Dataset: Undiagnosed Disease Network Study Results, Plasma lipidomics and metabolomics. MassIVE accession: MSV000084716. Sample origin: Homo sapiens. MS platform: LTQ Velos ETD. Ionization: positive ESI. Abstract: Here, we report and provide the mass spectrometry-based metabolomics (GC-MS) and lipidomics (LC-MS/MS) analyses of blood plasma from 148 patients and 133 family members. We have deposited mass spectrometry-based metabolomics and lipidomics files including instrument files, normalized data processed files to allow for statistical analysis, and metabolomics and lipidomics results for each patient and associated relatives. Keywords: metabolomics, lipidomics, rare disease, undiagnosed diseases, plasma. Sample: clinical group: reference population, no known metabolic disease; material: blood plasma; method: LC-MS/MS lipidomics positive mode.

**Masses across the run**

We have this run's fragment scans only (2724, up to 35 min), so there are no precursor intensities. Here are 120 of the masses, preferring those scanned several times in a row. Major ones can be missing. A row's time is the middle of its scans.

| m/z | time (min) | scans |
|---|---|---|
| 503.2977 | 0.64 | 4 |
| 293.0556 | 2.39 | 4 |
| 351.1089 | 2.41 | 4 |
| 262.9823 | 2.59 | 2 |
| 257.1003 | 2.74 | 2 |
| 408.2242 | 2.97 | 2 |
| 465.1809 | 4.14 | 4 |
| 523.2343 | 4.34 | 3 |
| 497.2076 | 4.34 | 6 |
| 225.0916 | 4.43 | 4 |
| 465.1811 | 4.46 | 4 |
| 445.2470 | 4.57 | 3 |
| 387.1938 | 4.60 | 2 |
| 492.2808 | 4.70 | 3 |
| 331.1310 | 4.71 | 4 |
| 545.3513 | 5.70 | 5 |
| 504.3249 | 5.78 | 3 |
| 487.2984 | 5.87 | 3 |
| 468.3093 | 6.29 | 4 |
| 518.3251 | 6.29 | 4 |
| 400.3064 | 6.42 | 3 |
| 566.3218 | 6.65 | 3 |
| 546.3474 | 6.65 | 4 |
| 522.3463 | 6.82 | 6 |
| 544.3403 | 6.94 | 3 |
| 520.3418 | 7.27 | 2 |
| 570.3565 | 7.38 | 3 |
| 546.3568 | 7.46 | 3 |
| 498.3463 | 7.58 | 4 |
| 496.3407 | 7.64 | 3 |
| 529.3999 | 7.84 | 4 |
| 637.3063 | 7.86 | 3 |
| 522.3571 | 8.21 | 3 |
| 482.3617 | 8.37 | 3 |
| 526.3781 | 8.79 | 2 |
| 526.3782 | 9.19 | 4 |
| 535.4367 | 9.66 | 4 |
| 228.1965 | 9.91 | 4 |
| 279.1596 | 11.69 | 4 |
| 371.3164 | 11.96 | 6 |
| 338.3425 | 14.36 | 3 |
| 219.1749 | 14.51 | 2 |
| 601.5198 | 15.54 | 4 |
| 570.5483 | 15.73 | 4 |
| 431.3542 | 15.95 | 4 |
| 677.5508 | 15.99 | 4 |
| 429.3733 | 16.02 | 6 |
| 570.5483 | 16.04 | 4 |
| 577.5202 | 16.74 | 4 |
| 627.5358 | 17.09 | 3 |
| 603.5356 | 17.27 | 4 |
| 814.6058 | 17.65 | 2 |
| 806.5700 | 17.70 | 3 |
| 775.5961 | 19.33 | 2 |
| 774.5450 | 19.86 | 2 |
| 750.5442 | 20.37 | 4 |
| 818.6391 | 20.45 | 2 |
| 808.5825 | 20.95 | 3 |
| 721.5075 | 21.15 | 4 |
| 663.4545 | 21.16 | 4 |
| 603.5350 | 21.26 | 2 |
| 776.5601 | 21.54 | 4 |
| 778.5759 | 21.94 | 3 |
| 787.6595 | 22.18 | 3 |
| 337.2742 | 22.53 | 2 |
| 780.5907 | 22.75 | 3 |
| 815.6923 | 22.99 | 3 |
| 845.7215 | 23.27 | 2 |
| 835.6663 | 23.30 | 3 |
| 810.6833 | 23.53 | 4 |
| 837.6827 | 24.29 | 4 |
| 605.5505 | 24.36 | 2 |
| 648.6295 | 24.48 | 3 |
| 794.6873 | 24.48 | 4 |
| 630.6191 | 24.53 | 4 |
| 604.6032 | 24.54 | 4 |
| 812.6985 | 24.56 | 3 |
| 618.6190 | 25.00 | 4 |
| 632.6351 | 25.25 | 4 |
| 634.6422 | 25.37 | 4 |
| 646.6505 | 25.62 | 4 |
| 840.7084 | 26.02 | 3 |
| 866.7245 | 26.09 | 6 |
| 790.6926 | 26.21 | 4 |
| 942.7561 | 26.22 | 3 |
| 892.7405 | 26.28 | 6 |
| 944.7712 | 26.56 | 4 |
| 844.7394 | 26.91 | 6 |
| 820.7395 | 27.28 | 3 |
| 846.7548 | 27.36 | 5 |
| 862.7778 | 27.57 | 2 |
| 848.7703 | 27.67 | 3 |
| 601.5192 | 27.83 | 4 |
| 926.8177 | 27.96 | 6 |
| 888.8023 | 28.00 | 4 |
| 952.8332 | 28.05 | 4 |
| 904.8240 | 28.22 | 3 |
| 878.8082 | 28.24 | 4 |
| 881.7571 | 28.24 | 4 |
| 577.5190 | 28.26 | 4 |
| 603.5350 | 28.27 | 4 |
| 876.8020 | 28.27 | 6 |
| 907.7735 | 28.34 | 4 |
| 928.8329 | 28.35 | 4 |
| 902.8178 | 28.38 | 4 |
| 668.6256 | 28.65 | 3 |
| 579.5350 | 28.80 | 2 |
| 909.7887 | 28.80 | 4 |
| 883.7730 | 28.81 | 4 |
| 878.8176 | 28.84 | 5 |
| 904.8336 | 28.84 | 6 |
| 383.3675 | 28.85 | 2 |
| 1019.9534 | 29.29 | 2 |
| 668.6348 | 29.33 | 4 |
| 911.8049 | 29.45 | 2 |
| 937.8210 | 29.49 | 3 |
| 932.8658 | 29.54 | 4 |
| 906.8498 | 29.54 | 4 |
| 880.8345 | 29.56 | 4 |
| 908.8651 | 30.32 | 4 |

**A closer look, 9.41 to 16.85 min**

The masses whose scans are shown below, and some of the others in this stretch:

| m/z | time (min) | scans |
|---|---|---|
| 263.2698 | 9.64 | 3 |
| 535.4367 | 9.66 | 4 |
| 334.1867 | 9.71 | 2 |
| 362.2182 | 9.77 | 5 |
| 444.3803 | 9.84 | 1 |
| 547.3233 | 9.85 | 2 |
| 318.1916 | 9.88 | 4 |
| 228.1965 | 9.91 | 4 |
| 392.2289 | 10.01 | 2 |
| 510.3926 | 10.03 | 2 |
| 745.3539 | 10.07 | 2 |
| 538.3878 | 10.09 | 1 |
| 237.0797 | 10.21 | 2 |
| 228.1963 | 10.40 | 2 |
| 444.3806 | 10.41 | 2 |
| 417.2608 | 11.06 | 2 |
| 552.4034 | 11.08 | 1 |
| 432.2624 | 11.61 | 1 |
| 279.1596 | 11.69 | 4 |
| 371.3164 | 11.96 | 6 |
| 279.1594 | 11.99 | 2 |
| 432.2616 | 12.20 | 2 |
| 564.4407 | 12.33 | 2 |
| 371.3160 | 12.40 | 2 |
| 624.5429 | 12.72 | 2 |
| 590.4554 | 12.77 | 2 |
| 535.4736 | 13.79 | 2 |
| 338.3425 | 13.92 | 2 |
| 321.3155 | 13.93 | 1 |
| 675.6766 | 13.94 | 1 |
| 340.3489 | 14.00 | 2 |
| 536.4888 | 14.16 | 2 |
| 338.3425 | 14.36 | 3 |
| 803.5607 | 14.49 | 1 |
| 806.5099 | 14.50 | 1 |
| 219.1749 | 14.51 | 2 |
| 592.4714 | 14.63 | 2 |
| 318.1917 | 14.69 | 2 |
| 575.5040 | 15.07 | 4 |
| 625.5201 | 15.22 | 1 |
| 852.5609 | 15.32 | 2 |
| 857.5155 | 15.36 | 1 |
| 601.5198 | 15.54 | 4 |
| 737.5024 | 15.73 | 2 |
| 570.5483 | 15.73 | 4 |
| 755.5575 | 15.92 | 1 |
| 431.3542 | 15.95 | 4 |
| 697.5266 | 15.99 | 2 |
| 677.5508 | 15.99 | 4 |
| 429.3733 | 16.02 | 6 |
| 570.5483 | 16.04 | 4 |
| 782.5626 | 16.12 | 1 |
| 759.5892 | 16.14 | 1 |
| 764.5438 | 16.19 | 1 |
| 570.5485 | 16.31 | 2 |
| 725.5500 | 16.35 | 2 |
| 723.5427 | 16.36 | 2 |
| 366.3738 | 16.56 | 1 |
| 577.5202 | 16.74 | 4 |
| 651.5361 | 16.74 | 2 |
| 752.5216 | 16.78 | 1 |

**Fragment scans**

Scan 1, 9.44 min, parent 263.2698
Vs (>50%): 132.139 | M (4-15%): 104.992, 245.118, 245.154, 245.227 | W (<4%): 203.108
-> Tentative composition C14H35N2O2+. (p = 0.74).
Fragment ions:
  132.139 C7H18NO+

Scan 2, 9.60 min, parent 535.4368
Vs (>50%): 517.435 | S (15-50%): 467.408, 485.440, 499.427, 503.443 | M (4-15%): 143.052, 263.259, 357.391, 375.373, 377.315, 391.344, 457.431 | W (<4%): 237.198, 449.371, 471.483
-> Tentative composition C33H59O5+. A better scan would help confirm this. Some main peaks are unassigned, so the spectrum may be mixed.

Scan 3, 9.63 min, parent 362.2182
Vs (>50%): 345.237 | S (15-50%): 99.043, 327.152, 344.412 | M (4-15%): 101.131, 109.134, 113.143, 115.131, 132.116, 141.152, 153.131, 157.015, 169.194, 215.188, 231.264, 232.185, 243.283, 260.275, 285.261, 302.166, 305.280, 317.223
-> Ion formula C17H32NO7+; adduct and structure open. A better scan would help confirm this. Some main peaks are unassigned, so the spectrum may be mixed.

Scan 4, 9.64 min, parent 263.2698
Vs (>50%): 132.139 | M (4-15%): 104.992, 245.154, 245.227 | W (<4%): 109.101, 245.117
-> Tentative composition C14H35N2O2+. (p = 0.74).
Fragment ions:
  132.139 C7H18NO+

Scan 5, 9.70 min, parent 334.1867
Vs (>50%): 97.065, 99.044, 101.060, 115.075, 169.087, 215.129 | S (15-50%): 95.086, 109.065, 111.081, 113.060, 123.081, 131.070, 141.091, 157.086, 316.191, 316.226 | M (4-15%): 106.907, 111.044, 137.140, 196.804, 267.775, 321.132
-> Ion C15H28NO7+, likely [M+NH4]+ of C15H24O7; structure open. A better scan would help confirm this. (p = 0.70).
Fragment ions:
  215.129 C11H19O4+
  169.087 C9H13O3+
  157.086 C8H13O3+
  141.091 C8H13O2+
  131.070 C6H11O3+
  123.081 C8H11O+
  115.075 C6H11O2+
  113.060 C6H9O2+
  111.081 C7H11O+
  111.044 C6H7O2+
  109.065 C7H9O+
  101.060 C5H9O2+
  99.044 C5H7O2+
  97.065 C6H9O+
  95.086 C7H11+

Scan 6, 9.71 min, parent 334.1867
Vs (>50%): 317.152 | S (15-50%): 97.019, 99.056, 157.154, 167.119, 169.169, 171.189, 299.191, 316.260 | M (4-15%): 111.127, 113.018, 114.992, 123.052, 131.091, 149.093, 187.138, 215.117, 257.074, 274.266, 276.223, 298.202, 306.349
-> Ion formula C15H28NO7+; adduct and structure open. A better scan would help confirm this. Some main peaks are unassigned, so the spectrum may be mixed.

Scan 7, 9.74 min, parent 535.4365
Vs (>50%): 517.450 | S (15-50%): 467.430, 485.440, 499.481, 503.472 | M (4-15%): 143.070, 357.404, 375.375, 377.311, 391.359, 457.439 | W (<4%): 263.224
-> Tentative composition C33H59O5+. A better scan would help confirm this. Some main peaks are unassigned, so the spectrum may be mixed.

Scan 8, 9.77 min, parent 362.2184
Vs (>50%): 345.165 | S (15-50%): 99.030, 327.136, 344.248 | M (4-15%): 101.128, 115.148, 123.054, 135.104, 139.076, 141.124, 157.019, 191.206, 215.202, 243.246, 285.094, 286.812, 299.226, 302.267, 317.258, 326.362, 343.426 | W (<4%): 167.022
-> Tentative composition C17H32NO7+. A better scan would help confirm this. Some main peaks are unassigned, so the spectrum may be mixed.

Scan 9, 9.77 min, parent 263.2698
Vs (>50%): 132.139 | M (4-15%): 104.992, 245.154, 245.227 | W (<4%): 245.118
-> Tentative composition C14H35N2O2+. (p = 0.74).
Fragment ions:
  132.139 C7H18NO+

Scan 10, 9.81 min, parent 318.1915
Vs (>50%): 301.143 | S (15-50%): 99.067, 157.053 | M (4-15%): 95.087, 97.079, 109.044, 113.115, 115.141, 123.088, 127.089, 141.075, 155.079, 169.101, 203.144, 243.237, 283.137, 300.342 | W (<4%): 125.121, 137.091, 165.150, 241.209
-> Ion formula C15H28NO6+; adduct and structure open. A better scan would help confirm this. Some main peaks are unassigned, so the spectrum may be mixed.

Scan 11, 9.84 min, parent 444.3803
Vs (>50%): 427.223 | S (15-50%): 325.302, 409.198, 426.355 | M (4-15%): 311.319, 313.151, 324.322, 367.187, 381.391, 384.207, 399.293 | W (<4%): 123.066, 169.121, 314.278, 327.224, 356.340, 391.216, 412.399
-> Reads as siloxane background ion. A better scan would help confirm this. (p = 0.93)

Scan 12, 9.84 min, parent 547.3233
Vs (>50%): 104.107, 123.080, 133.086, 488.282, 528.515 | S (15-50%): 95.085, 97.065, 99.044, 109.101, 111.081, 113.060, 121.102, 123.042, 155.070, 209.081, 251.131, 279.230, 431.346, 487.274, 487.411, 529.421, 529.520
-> By mass alone: 133.086 C6H13O3+, 121.102 C9H13+, 113.060 C6H9O2+, 111.081 C7H11O+, 109.101 C8H13+, 104.107 C5H14NO+, 97.065 C6H9O+, 95.085 C7H11+. Possible markers: 133.086 (polyethylene glycol unit), 104.107 (choline).

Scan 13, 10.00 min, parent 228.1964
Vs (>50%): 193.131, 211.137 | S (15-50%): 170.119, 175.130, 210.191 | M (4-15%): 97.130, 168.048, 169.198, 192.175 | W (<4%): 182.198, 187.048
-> Tentative composition C13H26NO2+. A better scan would help confirm this. Some main peaks are unassigned, so the spectrum may be mixed.

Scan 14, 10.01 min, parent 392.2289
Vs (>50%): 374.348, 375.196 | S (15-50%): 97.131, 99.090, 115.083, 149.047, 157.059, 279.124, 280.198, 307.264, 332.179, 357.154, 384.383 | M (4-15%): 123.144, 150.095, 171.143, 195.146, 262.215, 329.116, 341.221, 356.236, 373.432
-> Unknown.

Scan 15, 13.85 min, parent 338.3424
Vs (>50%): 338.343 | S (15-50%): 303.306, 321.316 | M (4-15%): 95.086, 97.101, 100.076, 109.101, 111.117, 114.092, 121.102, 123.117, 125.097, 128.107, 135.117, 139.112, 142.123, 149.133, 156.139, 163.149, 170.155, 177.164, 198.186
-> FA 22:1 amide, C22H43NO, [M+H]+ (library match). (fatty acid amide).
Fragment ions:
  338.343 C22H44NO+ precursor
  321.316 C22H41O+ loss of NH3
  303.306 C22H39+ loss of H2O + NH3
  198.186 C12H24NO+
  177.164 C13H21+
  170.155 C10H20NO+
  163.149 C12H19+
  156.139 C9H18NO+
  149.133 C11H17+
  142.123 C8H16NO+
  139.112 C9H15O+
  135.117 C10H15+
  128.107 C7H14NO+
  123.117 C9H15+
  121.102 C9H13+
  114.092 C6H12NO+
  111.117 C8H15+
  109.101 C8H13+
  97.101 C7H13+

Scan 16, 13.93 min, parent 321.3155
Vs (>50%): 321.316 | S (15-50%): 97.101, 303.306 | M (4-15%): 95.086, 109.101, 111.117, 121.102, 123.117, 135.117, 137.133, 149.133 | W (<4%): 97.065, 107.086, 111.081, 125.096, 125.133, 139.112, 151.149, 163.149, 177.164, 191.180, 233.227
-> Appears at about the same time as scan 15, and the two masses fit one molecule, C22H43NO, as [M+H]+ there and [M+H-NH3]+ here. The ion is then C22H41O+.
Fragment ions:
  321.316 C22H41O+ precursor
  303.306 C22H39+ loss of H2O
  233.227 C17H29+ loss of C5H12O
  191.180 C14H23+
  177.164 C13H21+
  163.149 C12H19+
  151.149 C11H19+
  149.133 C11H17+
  139.112 C9H15O+
  137.133 C10H17+
  135.117 C10H15+
  125.133 C9H17+
  125.096 C8H13O+
  123.117 C9H15+
  121.102 C9H13+
  111.117 C8H15+
  111.081 C7H11O+
  109.101 C8H13+
  107.086 C8H11+
  97.101 C7H13+
  97.065 C6H9O+
  95.086 C7H11+

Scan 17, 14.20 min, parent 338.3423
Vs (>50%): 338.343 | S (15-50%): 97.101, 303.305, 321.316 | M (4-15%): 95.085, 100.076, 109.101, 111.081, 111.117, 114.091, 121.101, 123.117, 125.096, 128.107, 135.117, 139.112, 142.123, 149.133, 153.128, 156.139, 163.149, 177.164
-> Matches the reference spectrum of FA 22:1 amide: C22H43NO, ion [M+H]+. Compound class: fatty acid amide.
Fragment ions:
  338.343 C22H44NO+ precursor
  321.316 C22H41O+ loss of NH3
  303.305 C22H39+ loss of H2O + NH3
  177.164 C13H21+
  163.149 C12H19+
  156.139 C9H18NO+
  153.128 C10H17O+
  149.133 C11H17+
  142.123 C8H16NO+
  139.112 C9H15O+
  135.117 C10H15+
  128.107 C7H14NO+
  123.117 C9H15+
  121.101 C9H13+
  114.091 C6H12NO+
  111.117 C8H15+
  109.101 C8H13+
  97.101 C7H13+

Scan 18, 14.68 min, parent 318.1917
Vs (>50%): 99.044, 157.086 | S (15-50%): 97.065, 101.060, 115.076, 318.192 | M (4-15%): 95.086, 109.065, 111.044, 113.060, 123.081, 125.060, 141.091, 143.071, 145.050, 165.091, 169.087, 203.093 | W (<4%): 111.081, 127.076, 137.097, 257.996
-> Ion formula C15H28NO6+; adduct and structure open. (p = 0.99).
Fragment ions:
  318.192 C15H28NO6+ precursor
  169.087 C9H13O3+
  165.091 C10H13O2+
  157.086 C8H13O3+
  145.050 C6H9O4+
  143.071 C7H11O3+
  141.091 C8H13O2+
  125.060 C7H9O2+
  123.081 C8H11O+
  115.076 C6H11O2+
  113.060 C6H9O2+
  111.044 C6H7O2+
  109.065 C7H9O+
  101.060 C5H9O2+
  99.044 C5H7O2+
  97.065 C6H9O+
  95.086 C7H11+

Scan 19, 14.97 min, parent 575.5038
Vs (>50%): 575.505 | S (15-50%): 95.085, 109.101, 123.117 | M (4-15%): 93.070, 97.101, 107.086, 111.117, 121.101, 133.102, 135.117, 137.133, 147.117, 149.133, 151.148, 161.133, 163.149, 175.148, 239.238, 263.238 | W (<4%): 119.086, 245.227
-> Ion formula C37H67O4+; adduct and structure open. (p = 0.99). Class: Glycerolipids.
Fragment ions:
  575.505 C37H67O4+ precursor
  263.238 C18H31O+
  245.227 C18H29+
  239.238 C16H31O+
  175.148 C13H19+
  163.149 C12H19+
  161.133 C12H17+
  151.148 C11H19+
  149.133 C11H17+
  147.117 C11H15+
  137.133 C10H17+
  135.117 C10H15+
  133.102 C10H13+
  123.117 C9H15+
  121.101 C9H13+
  119.086 C9H11+
  111.117 C8H15+
  109.101 C8H13+
  107.086 C8H11+
  97.101 C7H13+
  95.085 C7H11+
  93.070 C7H9+

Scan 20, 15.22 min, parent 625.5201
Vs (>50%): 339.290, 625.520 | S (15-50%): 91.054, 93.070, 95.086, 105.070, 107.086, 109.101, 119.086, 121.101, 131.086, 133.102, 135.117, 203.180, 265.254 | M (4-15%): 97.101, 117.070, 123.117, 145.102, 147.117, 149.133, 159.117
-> Ion C41H69O4+, likely [M+H-H2O]+ of C41H70O5; structure open. (p = 0.98). Class: Glycerolipids.
Fragment ions:
  625.520 C41H69O4+ precursor
  339.290 C21H39O3+
  265.254 C18H33O+
  203.180 C15H23+
  159.117 C12H15+
  149.133 C11H17+
  147.117 C11H15+
  145.102 C11H13+
  135.117 C10H15+
  133.102 C10H13+
  131.086 C10H11+
  123.117 C9H15+
  121.101 C9H13+
  119.086 C9H11+
  117.070 C9H9+
  109.101 C8H13+
  107.086 C8H11+
  105.070 C8H9+
  97.101 C7H13+
  95.086 C7H11+
  93.070 C7H9+
  91.054 C7H7+

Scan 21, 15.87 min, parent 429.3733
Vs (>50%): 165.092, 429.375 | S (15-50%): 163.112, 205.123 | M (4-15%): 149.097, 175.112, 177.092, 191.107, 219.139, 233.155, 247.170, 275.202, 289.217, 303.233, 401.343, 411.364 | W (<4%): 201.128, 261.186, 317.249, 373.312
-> Ion formula C29H49O2+; adduct and structure open. (p = 0.98). Class: Prenol lipids.
Fragment ions:
  429.375 C29H49O2+ precursor
  411.364 C29H47O+ loss of H2O
  401.343 C27H45O2+ loss of C2H4
  303.233 C20H31O2+
  289.217 C19H29O2+
  275.202 C18H27O2+
  247.170 C16H23O2+
  233.155 C15H21O2+
  219.139 C14H19O2+
  205.123 C13H17O2+
  191.107 C12H15O2+
  177.092 C11H13O2+
  175.112 C12H15O+
  165.092 C10H13O2+
  163.112 C11H15O+
  149.097 C10H13O+

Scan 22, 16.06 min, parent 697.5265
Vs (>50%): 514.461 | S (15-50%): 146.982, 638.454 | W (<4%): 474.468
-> Lipid SM 32:1;O2 (C37H75N2O6P, [M+Na]+); chains and positions are not fixed. (p = 0.97).
Fragment ions:
  638.454 C34H66NNaO6P+ loss of C3H9N
  146.982 C2H5NaO4P+

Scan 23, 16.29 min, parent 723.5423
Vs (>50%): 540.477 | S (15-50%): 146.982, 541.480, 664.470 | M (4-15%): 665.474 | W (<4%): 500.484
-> Lipid SM 34:2;O2 (C39H77N2O6P, [M+Na]+); chains and positions are not fixed. (p = 0.96).
Fragment ions:
  664.470 C36H68NNaO6P+ loss of C3H9N
  146.982 C2H5NaO4P+

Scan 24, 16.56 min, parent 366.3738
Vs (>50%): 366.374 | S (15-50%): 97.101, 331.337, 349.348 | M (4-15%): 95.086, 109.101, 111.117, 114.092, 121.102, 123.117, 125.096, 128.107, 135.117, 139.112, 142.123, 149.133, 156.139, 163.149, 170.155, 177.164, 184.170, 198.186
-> Ion C24H48NO+, likely [M+H]+ of C24H47NO; structure open. (p = 0.98). Class: Fatty Acyls.
Fragment ions:
  366.374 C24H48NO+ precursor
  349.348 C24H45O+ loss of NH3
  331.337 C24H43+ loss of H2O + NH3
  198.186 C12H24NO+
  184.170 C11H22NO+
  177.164 C13H21+
  170.155 C10H20NO+
  163.149 C12H19+
  156.139 C9H18NO+
  149.133 C11H17+
  142.123 C8H16NO+
  139.112 C9H15O+
  135.117 C10H15+
  128.107 C7H14NO+
  125.096 C8H13O+
  123.117 C9H15+
  121.102 C9H13+
  114.092 C6H12NO+
  111.117 C8H15+
  109.101 C8H13+
  97.101 C7H13+
  95.086 C7H11+

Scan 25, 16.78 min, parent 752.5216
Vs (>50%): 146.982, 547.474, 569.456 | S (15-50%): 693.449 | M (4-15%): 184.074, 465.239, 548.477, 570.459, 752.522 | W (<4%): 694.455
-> Ion C40H76NNaO8P+, likely [M+Na]+ of C40H76NO8P; structure open. (p = 0.99). Class: Glycerophospholipids.
Fragment ions:
  752.522 C40H76NNaO8P+ precursor
  693.449 C37H67NaO8P+ loss of C3H9N
  547.474 C35H63O4+
  465.239 C23H39NaO6P+
  146.982 C2H5NaO4P+

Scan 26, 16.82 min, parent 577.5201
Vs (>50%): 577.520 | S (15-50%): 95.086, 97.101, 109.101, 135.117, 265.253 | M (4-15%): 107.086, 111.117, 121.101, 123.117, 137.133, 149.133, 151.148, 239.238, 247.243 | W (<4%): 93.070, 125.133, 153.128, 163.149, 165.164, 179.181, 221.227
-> Ion formula C37H69O4+; adduct and structure open. (p = 1.00). Class: Glycerolipids.
Fragment ions:
  577.520 C37H69O4+ precursor
  265.253 C18H33O+
  247.243 C18H31+
  239.238 C16H31O+
  221.227 C16H29+
  179.181 C13H23+
  165.164 C12H21+
  163.149 C12H19+
  153.128 C10H17O+
  151.148 C11H19+
  149.133 C11H17+
  137.133 C10H17+
  135.117 C10H15+
  125.133 C9H17+
  123.117 C9H15+
  121.101 C9H13+
  111.117 C8H15+
  109.101 C8H13+
  107.086 C8H11+
  97.101 C7H13+
  95.086 C7H11+
  93.070 C7H9+

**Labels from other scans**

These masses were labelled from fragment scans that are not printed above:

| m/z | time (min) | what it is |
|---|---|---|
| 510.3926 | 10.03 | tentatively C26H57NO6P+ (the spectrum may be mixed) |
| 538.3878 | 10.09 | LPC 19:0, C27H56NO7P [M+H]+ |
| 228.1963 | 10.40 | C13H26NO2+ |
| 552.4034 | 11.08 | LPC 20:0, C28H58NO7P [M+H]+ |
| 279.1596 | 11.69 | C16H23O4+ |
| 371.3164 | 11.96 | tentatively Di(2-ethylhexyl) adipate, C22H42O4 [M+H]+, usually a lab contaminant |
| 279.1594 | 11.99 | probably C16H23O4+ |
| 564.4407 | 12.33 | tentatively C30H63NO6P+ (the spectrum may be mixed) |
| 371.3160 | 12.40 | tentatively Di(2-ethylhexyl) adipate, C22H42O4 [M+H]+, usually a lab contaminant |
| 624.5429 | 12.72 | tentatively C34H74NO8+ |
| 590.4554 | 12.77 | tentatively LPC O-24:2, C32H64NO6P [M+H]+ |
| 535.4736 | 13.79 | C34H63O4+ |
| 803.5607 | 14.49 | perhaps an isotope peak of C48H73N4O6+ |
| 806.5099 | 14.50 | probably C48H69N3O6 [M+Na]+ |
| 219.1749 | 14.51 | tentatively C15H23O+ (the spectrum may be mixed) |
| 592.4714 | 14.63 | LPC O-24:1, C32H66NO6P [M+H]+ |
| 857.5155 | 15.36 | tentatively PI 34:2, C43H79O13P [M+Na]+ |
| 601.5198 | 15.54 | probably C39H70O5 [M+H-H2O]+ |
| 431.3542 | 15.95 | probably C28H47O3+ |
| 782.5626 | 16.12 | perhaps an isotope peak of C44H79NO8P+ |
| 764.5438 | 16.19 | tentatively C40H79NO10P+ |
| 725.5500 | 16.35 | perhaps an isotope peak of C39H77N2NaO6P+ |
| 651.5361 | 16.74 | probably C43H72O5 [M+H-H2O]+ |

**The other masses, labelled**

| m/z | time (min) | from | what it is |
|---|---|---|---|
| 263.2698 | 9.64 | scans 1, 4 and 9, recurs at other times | tentatively C14H35N2O2+ (perhaps background, or a peak's tail) |
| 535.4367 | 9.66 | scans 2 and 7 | tentatively C33H59O5+ (the spectrum may be mixed) |
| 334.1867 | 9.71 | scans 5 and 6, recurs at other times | probably C15H24O7 [M+NH4]+ (perhaps background, or a peak's tail) |
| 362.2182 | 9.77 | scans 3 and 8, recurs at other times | probably C17H32NO7+ (the spectrum may be mixed) (perhaps background, or a peak's tail) |
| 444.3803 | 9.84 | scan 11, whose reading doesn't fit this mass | unassigned |
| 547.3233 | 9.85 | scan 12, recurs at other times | unassigned (perhaps background, or a peak's tail) |
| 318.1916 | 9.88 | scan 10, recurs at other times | probably C15H28NO6+ (the spectrum may be mixed) (perhaps background, or a peak's tail) |
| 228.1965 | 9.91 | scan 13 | tentatively C13H26NO2+ (the spectrum may be mixed) |
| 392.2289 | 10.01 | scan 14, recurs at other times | unassigned (perhaps background, or a peak's tail) |
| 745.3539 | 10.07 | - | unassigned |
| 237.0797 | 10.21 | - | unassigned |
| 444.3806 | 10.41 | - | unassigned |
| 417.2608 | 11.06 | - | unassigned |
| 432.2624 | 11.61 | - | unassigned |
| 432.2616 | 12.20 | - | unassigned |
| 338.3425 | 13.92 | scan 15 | putatively FA 22:1 amide, C22H43NO [M+H]+, usually a lab contaminant |
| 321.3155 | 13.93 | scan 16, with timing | probably [M+H-NH3]+ of the molecule that gives 338.3425 (putatively FA 22:1 amide), usually a lab contaminant |
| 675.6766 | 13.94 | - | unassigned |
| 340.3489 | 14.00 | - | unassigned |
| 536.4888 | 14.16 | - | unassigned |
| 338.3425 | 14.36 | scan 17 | putatively FA 22:1 amide, C22H43NO [M+H]+, usually a lab contaminant |
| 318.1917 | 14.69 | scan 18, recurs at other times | C15H28NO6+ (perhaps background, or a peak's tail) |
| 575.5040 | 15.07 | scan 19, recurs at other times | C37H67O4+ (perhaps background, or a peak's tail) |
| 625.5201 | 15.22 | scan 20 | probably C41H70O5 [M+H-H2O]+ |
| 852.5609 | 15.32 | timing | probably [M+NH4]+ of the molecule that gives 857.5155 (tentatively PI 34:2) |
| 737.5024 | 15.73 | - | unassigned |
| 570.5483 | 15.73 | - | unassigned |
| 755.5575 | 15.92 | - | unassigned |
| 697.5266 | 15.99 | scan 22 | SM 32:1;O2, C37H75N2O6P [M+Na]+ |
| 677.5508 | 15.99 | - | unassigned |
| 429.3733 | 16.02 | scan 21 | C29H49O2+ |
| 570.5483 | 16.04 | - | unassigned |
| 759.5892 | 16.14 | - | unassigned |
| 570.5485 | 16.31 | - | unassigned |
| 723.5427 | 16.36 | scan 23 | SM 34:2;O2, C39H77N2O6P [M+Na]+ |
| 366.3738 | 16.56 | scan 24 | probably C24H47NO [M+H]+ |
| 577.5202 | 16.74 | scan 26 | C37H69O4+ |
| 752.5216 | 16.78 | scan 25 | probably C40H76NO8P [M+Na]+ |

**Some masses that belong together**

- At 13.92 min, 2 masses probably come from one molecule, putatively FA 22:1 amide (C22H43NO), usually a lab contaminant: 338.3425 [M+H]+ and 321.3155 [M+H-NH3]+.
- At 15.36 min, 2 masses probably come from one molecule, tentatively PI 34:2 (C43H79O13P): 857.5155 [M+Na]+ and 852.5609 [M+NH4]+.